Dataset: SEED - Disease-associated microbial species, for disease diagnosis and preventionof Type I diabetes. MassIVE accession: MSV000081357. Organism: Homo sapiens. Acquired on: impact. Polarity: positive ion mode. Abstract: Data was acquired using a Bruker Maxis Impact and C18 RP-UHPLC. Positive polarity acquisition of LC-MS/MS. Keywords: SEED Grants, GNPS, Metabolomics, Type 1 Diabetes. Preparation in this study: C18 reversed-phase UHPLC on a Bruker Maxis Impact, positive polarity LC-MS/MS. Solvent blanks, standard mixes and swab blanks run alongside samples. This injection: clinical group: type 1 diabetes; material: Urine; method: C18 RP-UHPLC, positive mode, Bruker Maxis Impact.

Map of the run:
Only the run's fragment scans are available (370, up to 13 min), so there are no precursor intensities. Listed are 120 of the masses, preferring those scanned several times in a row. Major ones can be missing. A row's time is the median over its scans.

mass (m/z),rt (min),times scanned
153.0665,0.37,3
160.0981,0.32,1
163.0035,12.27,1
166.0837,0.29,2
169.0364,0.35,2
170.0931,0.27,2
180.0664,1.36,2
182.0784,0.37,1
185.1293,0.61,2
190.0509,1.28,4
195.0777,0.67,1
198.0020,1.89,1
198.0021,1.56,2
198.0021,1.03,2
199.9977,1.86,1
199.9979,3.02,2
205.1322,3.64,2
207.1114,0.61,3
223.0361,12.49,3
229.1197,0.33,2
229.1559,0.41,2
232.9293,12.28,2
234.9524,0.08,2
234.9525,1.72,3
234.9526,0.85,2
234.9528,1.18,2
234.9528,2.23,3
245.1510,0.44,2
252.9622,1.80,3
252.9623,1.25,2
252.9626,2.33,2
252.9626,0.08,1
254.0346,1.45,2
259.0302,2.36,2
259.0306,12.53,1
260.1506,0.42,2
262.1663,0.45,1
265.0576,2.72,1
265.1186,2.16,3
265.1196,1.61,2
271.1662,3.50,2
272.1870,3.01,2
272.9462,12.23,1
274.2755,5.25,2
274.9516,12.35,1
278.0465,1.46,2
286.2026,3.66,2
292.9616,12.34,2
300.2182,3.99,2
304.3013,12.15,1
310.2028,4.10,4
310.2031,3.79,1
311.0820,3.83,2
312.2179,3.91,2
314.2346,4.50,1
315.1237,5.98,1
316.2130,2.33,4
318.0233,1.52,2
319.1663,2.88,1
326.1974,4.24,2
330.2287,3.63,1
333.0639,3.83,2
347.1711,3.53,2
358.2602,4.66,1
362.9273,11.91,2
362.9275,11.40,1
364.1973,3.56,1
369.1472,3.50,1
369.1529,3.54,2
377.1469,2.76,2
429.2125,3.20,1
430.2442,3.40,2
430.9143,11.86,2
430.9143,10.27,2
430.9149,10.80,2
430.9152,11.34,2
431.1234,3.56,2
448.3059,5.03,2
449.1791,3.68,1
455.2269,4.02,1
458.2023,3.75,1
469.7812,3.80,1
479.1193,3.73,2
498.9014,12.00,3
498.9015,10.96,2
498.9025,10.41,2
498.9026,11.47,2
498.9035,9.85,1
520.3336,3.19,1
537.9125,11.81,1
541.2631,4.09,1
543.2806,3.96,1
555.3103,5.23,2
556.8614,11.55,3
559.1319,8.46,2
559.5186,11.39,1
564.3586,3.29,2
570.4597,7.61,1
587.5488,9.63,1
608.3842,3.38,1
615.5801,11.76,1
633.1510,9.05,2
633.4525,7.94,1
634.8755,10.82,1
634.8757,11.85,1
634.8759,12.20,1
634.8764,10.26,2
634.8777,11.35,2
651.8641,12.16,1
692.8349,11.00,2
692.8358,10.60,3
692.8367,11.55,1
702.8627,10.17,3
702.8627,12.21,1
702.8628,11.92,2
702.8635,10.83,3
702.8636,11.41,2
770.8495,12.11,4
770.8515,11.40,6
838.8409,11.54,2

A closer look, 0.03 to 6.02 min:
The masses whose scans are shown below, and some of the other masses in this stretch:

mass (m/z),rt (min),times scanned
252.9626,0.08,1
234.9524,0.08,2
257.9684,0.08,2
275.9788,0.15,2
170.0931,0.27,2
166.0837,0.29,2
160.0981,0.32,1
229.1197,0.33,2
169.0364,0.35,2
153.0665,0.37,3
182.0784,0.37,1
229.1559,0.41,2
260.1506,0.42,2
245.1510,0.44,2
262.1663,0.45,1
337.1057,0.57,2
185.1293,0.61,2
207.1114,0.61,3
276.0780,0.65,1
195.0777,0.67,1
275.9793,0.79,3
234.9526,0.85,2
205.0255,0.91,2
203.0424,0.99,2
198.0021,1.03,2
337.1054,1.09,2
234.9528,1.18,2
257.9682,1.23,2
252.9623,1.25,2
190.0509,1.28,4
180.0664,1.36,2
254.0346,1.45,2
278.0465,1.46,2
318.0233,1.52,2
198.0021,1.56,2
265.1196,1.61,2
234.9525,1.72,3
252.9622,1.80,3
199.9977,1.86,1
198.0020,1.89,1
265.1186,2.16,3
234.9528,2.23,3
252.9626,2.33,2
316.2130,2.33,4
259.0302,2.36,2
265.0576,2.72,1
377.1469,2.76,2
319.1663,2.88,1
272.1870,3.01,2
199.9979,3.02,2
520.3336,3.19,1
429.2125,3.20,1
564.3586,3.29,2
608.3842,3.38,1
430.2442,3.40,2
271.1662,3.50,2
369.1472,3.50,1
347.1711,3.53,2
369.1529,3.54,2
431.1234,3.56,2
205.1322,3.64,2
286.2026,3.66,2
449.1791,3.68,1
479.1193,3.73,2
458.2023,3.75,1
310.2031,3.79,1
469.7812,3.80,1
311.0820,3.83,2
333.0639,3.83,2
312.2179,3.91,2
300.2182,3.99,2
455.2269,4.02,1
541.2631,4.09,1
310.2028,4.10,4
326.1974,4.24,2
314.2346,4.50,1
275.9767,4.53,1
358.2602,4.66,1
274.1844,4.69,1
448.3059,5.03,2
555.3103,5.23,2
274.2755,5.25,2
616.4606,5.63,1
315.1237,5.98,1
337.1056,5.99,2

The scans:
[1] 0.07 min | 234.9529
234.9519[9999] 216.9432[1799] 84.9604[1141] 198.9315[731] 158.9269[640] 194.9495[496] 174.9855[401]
Likely inorganic or metal-containing ion.

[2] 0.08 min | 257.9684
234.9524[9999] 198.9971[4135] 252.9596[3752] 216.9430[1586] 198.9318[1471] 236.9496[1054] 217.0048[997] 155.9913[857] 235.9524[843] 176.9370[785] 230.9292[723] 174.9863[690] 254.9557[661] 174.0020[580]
Likely inorganic or metal-containing ion.

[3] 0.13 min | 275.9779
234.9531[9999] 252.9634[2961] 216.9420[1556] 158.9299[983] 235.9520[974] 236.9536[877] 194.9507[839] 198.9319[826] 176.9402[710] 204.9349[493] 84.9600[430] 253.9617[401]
Likely inorganic or metal-containing ion.

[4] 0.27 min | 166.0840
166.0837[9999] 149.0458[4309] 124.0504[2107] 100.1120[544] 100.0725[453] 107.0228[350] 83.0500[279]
Likely siloxane background ion.

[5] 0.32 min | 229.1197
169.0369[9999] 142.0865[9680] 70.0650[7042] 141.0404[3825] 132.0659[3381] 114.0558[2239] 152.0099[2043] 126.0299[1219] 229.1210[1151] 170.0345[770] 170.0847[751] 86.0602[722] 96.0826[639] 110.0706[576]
C10H17N2O4+; most likely C10H16N2O4 as [M+H]+. No structure assigned.
Peak formulas, by exact mass: 229.1210 C10H17N2O4+ (precursor) | 142.0865 C7H12NO2+ (loss of C3H5NO2) | 132.0659 C5H10NO3+ (loss of C5H7NO) | 114.0558 C5H8NO2+ | 96.0826 C6H10N+ | 86.0602 C4H8NO+ | 70.0650 C4H8N+

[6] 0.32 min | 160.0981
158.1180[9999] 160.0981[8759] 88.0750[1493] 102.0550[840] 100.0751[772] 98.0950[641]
The ion is C7H14NO3+. A better scan would help confirm this.

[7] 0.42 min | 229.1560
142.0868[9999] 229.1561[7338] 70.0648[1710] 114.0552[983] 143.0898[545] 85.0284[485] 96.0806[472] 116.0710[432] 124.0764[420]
[M]+ of C11H21N2O3; best candidate, uncertain: Tmap, CC(C(=O)N1CCCC1C(=O)[O-])[N+](C)(C)C.
Peak formulas, by exact mass: 229.1561 C11H21N2O3+ (precursor) | 142.0868 C7H12NO2+ (loss of C4H9NO) | 124.0764 C7H10NO+ | 116.0710 C5H10NO2+ | 114.0552 C5H8NO2+ | 96.0806 C6H10N+ | 85.0284 C4H5O2+ | 70.0648 C4H8N+
Candidates, with the chance of each: 68% Tmap, CC(C(=O)N1CCCC1C(=O)[O-])[N+](C)(C)C as [M]+ | 3% C[N+](C)(C)CCC(=O)N1CCCC1C(=O)O as [M]+ (in silico) | 29% not listed

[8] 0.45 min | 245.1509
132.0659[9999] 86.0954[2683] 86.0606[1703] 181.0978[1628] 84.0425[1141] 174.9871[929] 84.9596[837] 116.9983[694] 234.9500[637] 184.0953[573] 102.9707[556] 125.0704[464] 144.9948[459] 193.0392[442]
[M+H]+ of C11H20N2O4; a weak lead is CC(C)CC(N)C(=O)N1CC(O)CC1C(=O)O or something close to it.
Peak formulas, by exact mass: 184.0953 C9H14NO3+ (loss of C2H7NO) | 181.0978 C9H13N2O2+ | 132.0659 C5H10NO3+ | 125.0704 C6H9N2O+ | 86.0954 C5H12N+ | 86.0606 C4H8NO+

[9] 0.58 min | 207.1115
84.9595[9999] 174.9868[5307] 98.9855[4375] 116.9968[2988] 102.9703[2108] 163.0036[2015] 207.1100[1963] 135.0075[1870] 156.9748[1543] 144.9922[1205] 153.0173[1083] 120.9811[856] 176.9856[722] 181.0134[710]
The ion is C9H16N2NaO2+. Another ion of the same compound would help confirm this. Much of the strong signal is not assigned to this ion.

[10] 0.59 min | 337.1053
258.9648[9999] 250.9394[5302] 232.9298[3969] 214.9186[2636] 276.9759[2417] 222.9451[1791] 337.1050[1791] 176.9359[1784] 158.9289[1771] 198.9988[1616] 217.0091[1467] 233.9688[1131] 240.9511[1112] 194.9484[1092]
Best ion formula, uncertain: C18H18NaO5+. Another ion of the same compound would help confirm this. Much of the strong signal is not assigned to this ion.

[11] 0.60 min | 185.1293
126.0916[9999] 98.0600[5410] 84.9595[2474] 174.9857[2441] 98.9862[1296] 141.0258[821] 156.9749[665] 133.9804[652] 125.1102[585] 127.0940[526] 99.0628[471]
Likely N-[3-(2-oxopyrrolidin-1-yl)propyl]acetamide, CC(=O)NCCCN1CCCC1=O (C9H16N2O2, [M+H]+).
Peak formulas, by exact mass: 126.0916 C7H12NO+ (piece *CCCN1CCCC1=O) | 98.0600 C5H8NO+ (loss of C4H9NO)
Candidates for C9H16N2O2 [M+H]+, with the chance of each: 73% N-[3-(2-oxopyrrolidin-1-yl)propyl]acetamide, CC(=O)NCCCN1CCCC1=O | 27% not listed

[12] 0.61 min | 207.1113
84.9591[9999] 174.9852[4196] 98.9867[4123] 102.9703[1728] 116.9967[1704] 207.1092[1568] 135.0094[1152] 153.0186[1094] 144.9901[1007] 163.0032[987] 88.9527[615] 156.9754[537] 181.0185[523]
Appears at about the same time as scan 11, and the two masses fit one molecule, C9H16N2O2, as [M+H]+ there and [M+Na]+ here. That would make the ion C9H16N2NaO2+.

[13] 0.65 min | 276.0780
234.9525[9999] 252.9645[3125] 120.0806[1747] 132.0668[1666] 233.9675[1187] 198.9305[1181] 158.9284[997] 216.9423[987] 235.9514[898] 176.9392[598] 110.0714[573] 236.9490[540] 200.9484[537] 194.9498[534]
Likely metal adduct ion.

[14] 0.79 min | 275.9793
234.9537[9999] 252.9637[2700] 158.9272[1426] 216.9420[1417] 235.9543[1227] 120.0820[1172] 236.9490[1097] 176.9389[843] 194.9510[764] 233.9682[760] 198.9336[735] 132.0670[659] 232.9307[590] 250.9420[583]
Likely inorganic or metal-containing ion.

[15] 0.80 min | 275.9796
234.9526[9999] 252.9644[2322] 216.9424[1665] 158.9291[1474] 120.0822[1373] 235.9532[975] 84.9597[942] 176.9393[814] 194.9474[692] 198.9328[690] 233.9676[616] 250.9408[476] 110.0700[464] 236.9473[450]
Likely inorganic or metal-containing ion.

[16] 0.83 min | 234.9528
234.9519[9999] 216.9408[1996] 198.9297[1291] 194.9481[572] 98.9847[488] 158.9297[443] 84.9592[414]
Likely inorganic or metal-containing ion.

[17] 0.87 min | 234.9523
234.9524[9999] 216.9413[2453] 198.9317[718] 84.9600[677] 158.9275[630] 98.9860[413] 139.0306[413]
Likely inorganic or metal-containing ion.

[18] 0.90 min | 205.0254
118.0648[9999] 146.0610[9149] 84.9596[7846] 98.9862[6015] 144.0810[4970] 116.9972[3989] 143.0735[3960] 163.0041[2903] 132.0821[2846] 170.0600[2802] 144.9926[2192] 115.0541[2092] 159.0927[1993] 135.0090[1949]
Reads as calcium adduct ion (CaC5H11NO5+).

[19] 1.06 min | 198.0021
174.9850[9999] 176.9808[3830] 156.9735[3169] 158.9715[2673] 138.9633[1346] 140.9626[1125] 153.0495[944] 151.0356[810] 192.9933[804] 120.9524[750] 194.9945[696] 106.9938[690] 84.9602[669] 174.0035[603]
Likely inorganic or metal-containing ion.

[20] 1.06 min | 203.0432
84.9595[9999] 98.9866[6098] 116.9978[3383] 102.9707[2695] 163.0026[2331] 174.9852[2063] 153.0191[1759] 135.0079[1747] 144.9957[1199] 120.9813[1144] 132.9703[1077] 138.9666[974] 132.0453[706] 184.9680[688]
Reads as calcium adduct ion (CaC4H11N4O3+).

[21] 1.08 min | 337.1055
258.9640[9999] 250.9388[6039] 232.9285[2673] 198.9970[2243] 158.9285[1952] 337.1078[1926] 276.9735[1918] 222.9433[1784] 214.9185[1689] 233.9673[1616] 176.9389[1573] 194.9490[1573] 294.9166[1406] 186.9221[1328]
The ion is C18H18NaO5+. Another ion of the same compound would help confirm this. Much of the strong signal is not assigned to this ion.

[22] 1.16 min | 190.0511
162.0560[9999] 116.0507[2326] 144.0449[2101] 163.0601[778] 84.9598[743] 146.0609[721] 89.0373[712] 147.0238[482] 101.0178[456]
Likely Kynurenic acid, O=C(O)c1cc(=O)c2ccccc2[nH]1 (C10H7NO3, [M+H]+). Likely class: Quinolines and derivatives.
Peak formulas, by exact mass: 162.0560 C9H8NO2+ (loss of CO) | 146.0609 C9H8NO+ (loss of CO2) | 144.0449 C9H6NO+ (loss of CH2O2) | 116.0507 C8H6N+ (loss of C2H2O3) | 89.0373 C7H5+
Candidates for C10H7NO3 [M+H]+, with the chance of each: 78% Kynurenic acid, O=C(O)c1cc(=O)c2ccccc2[nH]1 | 5% 8-hydroxy-2-quinolinecarboxylic acid, O=C(O)c1ccc2cccc(O)c2n1 | 17% not listed

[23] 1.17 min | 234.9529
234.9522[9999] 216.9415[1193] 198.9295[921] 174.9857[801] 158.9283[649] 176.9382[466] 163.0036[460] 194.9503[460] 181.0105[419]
Likely inorganic or metal-containing ion.

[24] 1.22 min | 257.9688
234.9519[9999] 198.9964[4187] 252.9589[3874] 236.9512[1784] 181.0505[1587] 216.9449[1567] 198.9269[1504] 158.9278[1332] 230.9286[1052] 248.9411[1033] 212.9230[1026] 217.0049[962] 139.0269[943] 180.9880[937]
Likely inorganic or metal-containing ion.

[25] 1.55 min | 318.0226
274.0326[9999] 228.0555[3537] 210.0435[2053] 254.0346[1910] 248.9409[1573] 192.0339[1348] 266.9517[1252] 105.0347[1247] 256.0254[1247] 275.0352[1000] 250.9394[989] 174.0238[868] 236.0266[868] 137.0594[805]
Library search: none. Tentative formulas, best first: C10H12N3O5S2+ 0.23. Precursor loses CO2 to 274.0326.

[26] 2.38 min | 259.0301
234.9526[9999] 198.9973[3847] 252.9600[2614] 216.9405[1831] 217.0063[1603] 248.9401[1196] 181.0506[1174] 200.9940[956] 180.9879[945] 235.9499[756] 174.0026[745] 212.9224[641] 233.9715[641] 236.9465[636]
Likely inorganic or metal-containing ion.

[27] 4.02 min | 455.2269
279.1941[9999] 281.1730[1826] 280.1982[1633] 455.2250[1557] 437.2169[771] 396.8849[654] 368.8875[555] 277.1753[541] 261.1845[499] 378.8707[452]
Best ion formula, uncertain: C21H36NaO9+.
Peak formulas, by exact mass: 455.2250 C21H36NaO9+ (precursor) | 437.2169 C21H34NaO8+ (loss of H2O) | 279.1941 C15H28NaO3+ | 277.1753 C15H26NaO3+

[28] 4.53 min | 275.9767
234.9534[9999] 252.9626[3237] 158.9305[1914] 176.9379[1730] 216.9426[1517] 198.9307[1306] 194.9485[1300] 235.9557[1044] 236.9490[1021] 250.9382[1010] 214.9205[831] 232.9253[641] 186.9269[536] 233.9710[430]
Likely inorganic or metal-containing ion.

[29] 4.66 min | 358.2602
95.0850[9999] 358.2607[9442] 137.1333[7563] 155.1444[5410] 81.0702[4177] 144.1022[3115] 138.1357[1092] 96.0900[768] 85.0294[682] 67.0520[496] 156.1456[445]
C19H36NO5+; most likely C19H35NO5 as [M+H]+. No structure assigned.
Peak formulas, by exact mass: 358.2607 C19H36NO5+ (precursor) | 155.1444 C10H19O+ | 144.1022 C7H14NO2+ | 137.1333 C10H17+ | 95.0850 C7H11+ | 85.0294 C4H5O2+ | 81.0702 C6H9+

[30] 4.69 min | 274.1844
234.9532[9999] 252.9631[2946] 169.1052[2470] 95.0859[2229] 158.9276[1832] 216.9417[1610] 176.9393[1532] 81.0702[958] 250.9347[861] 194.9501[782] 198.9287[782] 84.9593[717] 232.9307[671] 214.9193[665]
Likely inorganic or metal-containing ion.

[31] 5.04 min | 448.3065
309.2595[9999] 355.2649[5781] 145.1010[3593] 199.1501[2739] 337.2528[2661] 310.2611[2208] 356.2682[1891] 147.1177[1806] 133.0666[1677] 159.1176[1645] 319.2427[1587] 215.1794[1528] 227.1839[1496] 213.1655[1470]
The ion is C26H42NO5+. A better scan would help confirm this.
Peak formulas, by exact mass: 355.2649 C24H35O2+ (loss of C2H7NO3) | 337.2528 C24H33O+ | 319.2427 C24H31+ | 309.2595 C23H33+ | 215.1794 C16H23+ | 213.1655 C16H21+ | 199.1501 C15H19+ | 159.1176 C12H15+ | 147.1177 C11H15+ | 145.1010 C11H13+ | 133.0666 C9H9O+

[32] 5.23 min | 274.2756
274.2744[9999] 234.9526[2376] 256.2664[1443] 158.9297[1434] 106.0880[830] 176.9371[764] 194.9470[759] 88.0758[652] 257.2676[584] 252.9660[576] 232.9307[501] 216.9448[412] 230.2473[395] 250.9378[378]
The ion is C16H36NO2+.

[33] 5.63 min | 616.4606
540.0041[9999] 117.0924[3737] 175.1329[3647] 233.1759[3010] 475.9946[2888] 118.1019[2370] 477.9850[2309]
The ion is C30H66NO11+. Much of the strong signal is not assigned to this ion.

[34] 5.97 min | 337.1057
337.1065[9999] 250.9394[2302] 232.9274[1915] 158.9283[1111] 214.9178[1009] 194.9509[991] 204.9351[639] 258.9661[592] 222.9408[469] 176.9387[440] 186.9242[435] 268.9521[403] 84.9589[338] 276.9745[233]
Best ion formula, uncertain: C18H18NaO5+. A better scan would help confirm this.

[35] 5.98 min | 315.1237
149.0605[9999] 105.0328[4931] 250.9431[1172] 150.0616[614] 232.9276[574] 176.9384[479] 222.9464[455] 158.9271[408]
Likely Diethylene glycol dibenzoate, O=C(OCCOCCOC(=O)c1ccccc1)c1ccccc1 (C18H18O5, [M+H]+).
Peak formulas, by exact mass: 149.0605 C9H9O2+ (piece *CCOC(=O)c1ccccc1) | 105.0328 C7H5O+ benzoyl
Candidates for C18H18O5 [M+H]+, with the chance of each: 83% Diethylene glycol dibenzoate, O=C(OCCOCCOC(=O)c1ccccc1)c1ccccc1 | 17% not listed

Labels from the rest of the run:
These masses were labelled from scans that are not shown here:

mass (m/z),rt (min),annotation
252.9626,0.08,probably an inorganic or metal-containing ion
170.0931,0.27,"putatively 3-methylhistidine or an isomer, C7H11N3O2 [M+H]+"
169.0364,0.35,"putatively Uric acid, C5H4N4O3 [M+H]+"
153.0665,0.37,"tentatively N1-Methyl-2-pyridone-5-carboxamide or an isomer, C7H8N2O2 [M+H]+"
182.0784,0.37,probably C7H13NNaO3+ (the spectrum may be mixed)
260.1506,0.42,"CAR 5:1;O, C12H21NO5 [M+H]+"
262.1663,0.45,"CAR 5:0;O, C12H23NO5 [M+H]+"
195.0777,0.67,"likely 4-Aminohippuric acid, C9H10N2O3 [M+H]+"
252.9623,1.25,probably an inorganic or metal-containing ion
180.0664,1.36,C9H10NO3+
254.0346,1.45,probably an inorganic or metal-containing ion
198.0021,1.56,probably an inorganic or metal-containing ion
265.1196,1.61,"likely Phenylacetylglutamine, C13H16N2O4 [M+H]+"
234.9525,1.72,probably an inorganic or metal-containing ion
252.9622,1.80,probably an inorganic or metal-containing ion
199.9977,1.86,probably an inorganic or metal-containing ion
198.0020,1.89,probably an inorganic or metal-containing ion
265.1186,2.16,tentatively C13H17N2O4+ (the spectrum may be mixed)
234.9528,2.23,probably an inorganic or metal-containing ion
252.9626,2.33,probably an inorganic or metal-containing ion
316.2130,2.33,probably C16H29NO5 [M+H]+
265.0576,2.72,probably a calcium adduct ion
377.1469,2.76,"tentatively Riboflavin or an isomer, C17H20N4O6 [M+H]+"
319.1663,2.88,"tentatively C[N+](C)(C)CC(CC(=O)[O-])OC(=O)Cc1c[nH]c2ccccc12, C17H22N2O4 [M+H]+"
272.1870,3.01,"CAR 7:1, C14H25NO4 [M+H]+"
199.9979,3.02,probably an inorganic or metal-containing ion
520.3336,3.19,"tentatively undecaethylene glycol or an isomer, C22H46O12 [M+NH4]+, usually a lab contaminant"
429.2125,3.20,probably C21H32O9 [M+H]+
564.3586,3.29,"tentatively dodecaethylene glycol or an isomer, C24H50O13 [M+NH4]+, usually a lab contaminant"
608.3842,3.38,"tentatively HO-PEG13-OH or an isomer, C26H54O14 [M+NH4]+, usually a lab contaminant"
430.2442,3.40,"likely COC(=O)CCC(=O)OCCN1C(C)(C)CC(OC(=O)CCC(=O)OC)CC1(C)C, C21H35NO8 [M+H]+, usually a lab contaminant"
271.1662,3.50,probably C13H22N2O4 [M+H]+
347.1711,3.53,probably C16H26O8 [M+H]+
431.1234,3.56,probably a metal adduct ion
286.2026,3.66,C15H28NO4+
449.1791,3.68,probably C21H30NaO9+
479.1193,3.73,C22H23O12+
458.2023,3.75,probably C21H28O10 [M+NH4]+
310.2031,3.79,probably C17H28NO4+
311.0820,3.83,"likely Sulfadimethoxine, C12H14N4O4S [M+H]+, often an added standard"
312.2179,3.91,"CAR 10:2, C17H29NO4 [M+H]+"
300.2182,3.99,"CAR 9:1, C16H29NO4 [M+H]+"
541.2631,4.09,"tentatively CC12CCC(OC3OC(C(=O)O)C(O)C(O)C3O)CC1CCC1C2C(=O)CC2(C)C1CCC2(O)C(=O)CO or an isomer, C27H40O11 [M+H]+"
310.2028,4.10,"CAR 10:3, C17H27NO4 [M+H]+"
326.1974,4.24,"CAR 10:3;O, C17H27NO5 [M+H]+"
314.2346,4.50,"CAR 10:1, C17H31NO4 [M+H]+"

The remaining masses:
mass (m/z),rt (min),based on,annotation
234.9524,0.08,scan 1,probably an inorganic or metal-containing ion
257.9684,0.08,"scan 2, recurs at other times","probably an inorganic or metal-containing ion (perhaps background, or a peak's tail)"
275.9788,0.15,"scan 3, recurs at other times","probably an inorganic or metal-containing ion (perhaps background, or a peak's tail)"
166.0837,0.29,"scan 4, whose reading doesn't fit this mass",unknown
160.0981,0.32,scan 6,probably C7H14NO3+
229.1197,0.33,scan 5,probably C10H16N2O4 [M+H]+
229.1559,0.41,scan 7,"tentatively Tmap, C11H21N2O3 [M]+"
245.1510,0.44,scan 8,"tentatively CC(C)CC(N)C(=O)N1CC(O)CC1C(=O)O or an isomer, C11H20N2O4 [M+H]+"
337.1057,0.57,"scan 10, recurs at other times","tentatively C18H18NaO5+ (the spectrum may be mixed) (perhaps background, or a peak's tail)"
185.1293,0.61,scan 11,"likely N-[3-(2-oxopyrrolidin-1-yl)propyl]acetamide, C9H16N2O2 [M+H]+"
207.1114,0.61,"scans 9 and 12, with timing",probably [M+Na]+ of the molecule that gives 185.1293 (likely N-[3-(2-oxopyrrolidin-1-yl)propyl]acetamide)
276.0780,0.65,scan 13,probably a metal adduct ion
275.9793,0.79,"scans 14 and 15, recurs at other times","probably an inorganic or metal-containing ion (perhaps background, or a peak's tail)"
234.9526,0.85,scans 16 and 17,probably an inorganic or metal-containing ion
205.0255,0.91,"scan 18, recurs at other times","probably a calcium adduct ion (perhaps background, or a peak's tail)"
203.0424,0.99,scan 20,probably a calcium adduct ion
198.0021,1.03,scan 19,probably an inorganic or metal-containing ion
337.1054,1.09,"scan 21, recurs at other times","probably C18H18NaO5+ (the spectrum may be mixed) (perhaps background, or a peak's tail)"
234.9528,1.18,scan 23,probably an inorganic or metal-containing ion
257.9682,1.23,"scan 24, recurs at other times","probably an inorganic or metal-containing ion (perhaps background, or a peak's tail)"
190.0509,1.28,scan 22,"likely Kynurenic acid, C10H7NO3 [M+H]+"
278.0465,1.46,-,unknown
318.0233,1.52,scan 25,unknown
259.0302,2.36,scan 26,probably an inorganic or metal-containing ion
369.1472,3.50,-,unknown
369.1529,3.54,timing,probably [M+Na]+ of the molecule that gives 347.1711 (C16H26O8)
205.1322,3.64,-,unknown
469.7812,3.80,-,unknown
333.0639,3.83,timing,"probably [M+Na]+ of the molecule that gives 311.0820 (likely Sulfadimethoxine), often an added standard"
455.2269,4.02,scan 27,tentatively C21H36NaO9+
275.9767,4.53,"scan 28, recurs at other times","probably an inorganic or metal-containing ion (perhaps background, or a peak's tail)"
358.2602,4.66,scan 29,probably C19H35NO5 [M+H]+
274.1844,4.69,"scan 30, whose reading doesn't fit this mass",unknown
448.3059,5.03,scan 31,probably C26H42NO5+
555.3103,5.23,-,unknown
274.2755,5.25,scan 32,probably C16H36NO2+
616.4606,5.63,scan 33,probably C30H66NO11+ (the spectrum may be mixed)
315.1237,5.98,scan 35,"likely Diethylene glycol dibenzoate, C18H18O5 [M+H]+, usually a lab contaminant"
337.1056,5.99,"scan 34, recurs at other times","tentatively C18H18NaO5+ (perhaps background, or a peak's tail)"

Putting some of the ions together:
- At 0.61 min, 2 masses probably come from one molecule, likely N-[3-(2-oxopyrrolidin-1-yl)propyl]acetamide (C9H16N2O2): 185.1293 [M+H]+ and 207.1114 [M+Na]+.
- At 3.53 min, 2 masses probably come from one molecule, C16H26O8: 347.1711 [M+H]+ and 369.1529 [M+Na]+.
- At 3.83 min, 2 masses probably come from one molecule, likely Sulfadimethoxine (C12H14N4O4S), often an added standard: 311.0820 [M+H]+ and 333.0639 [M+Na]+.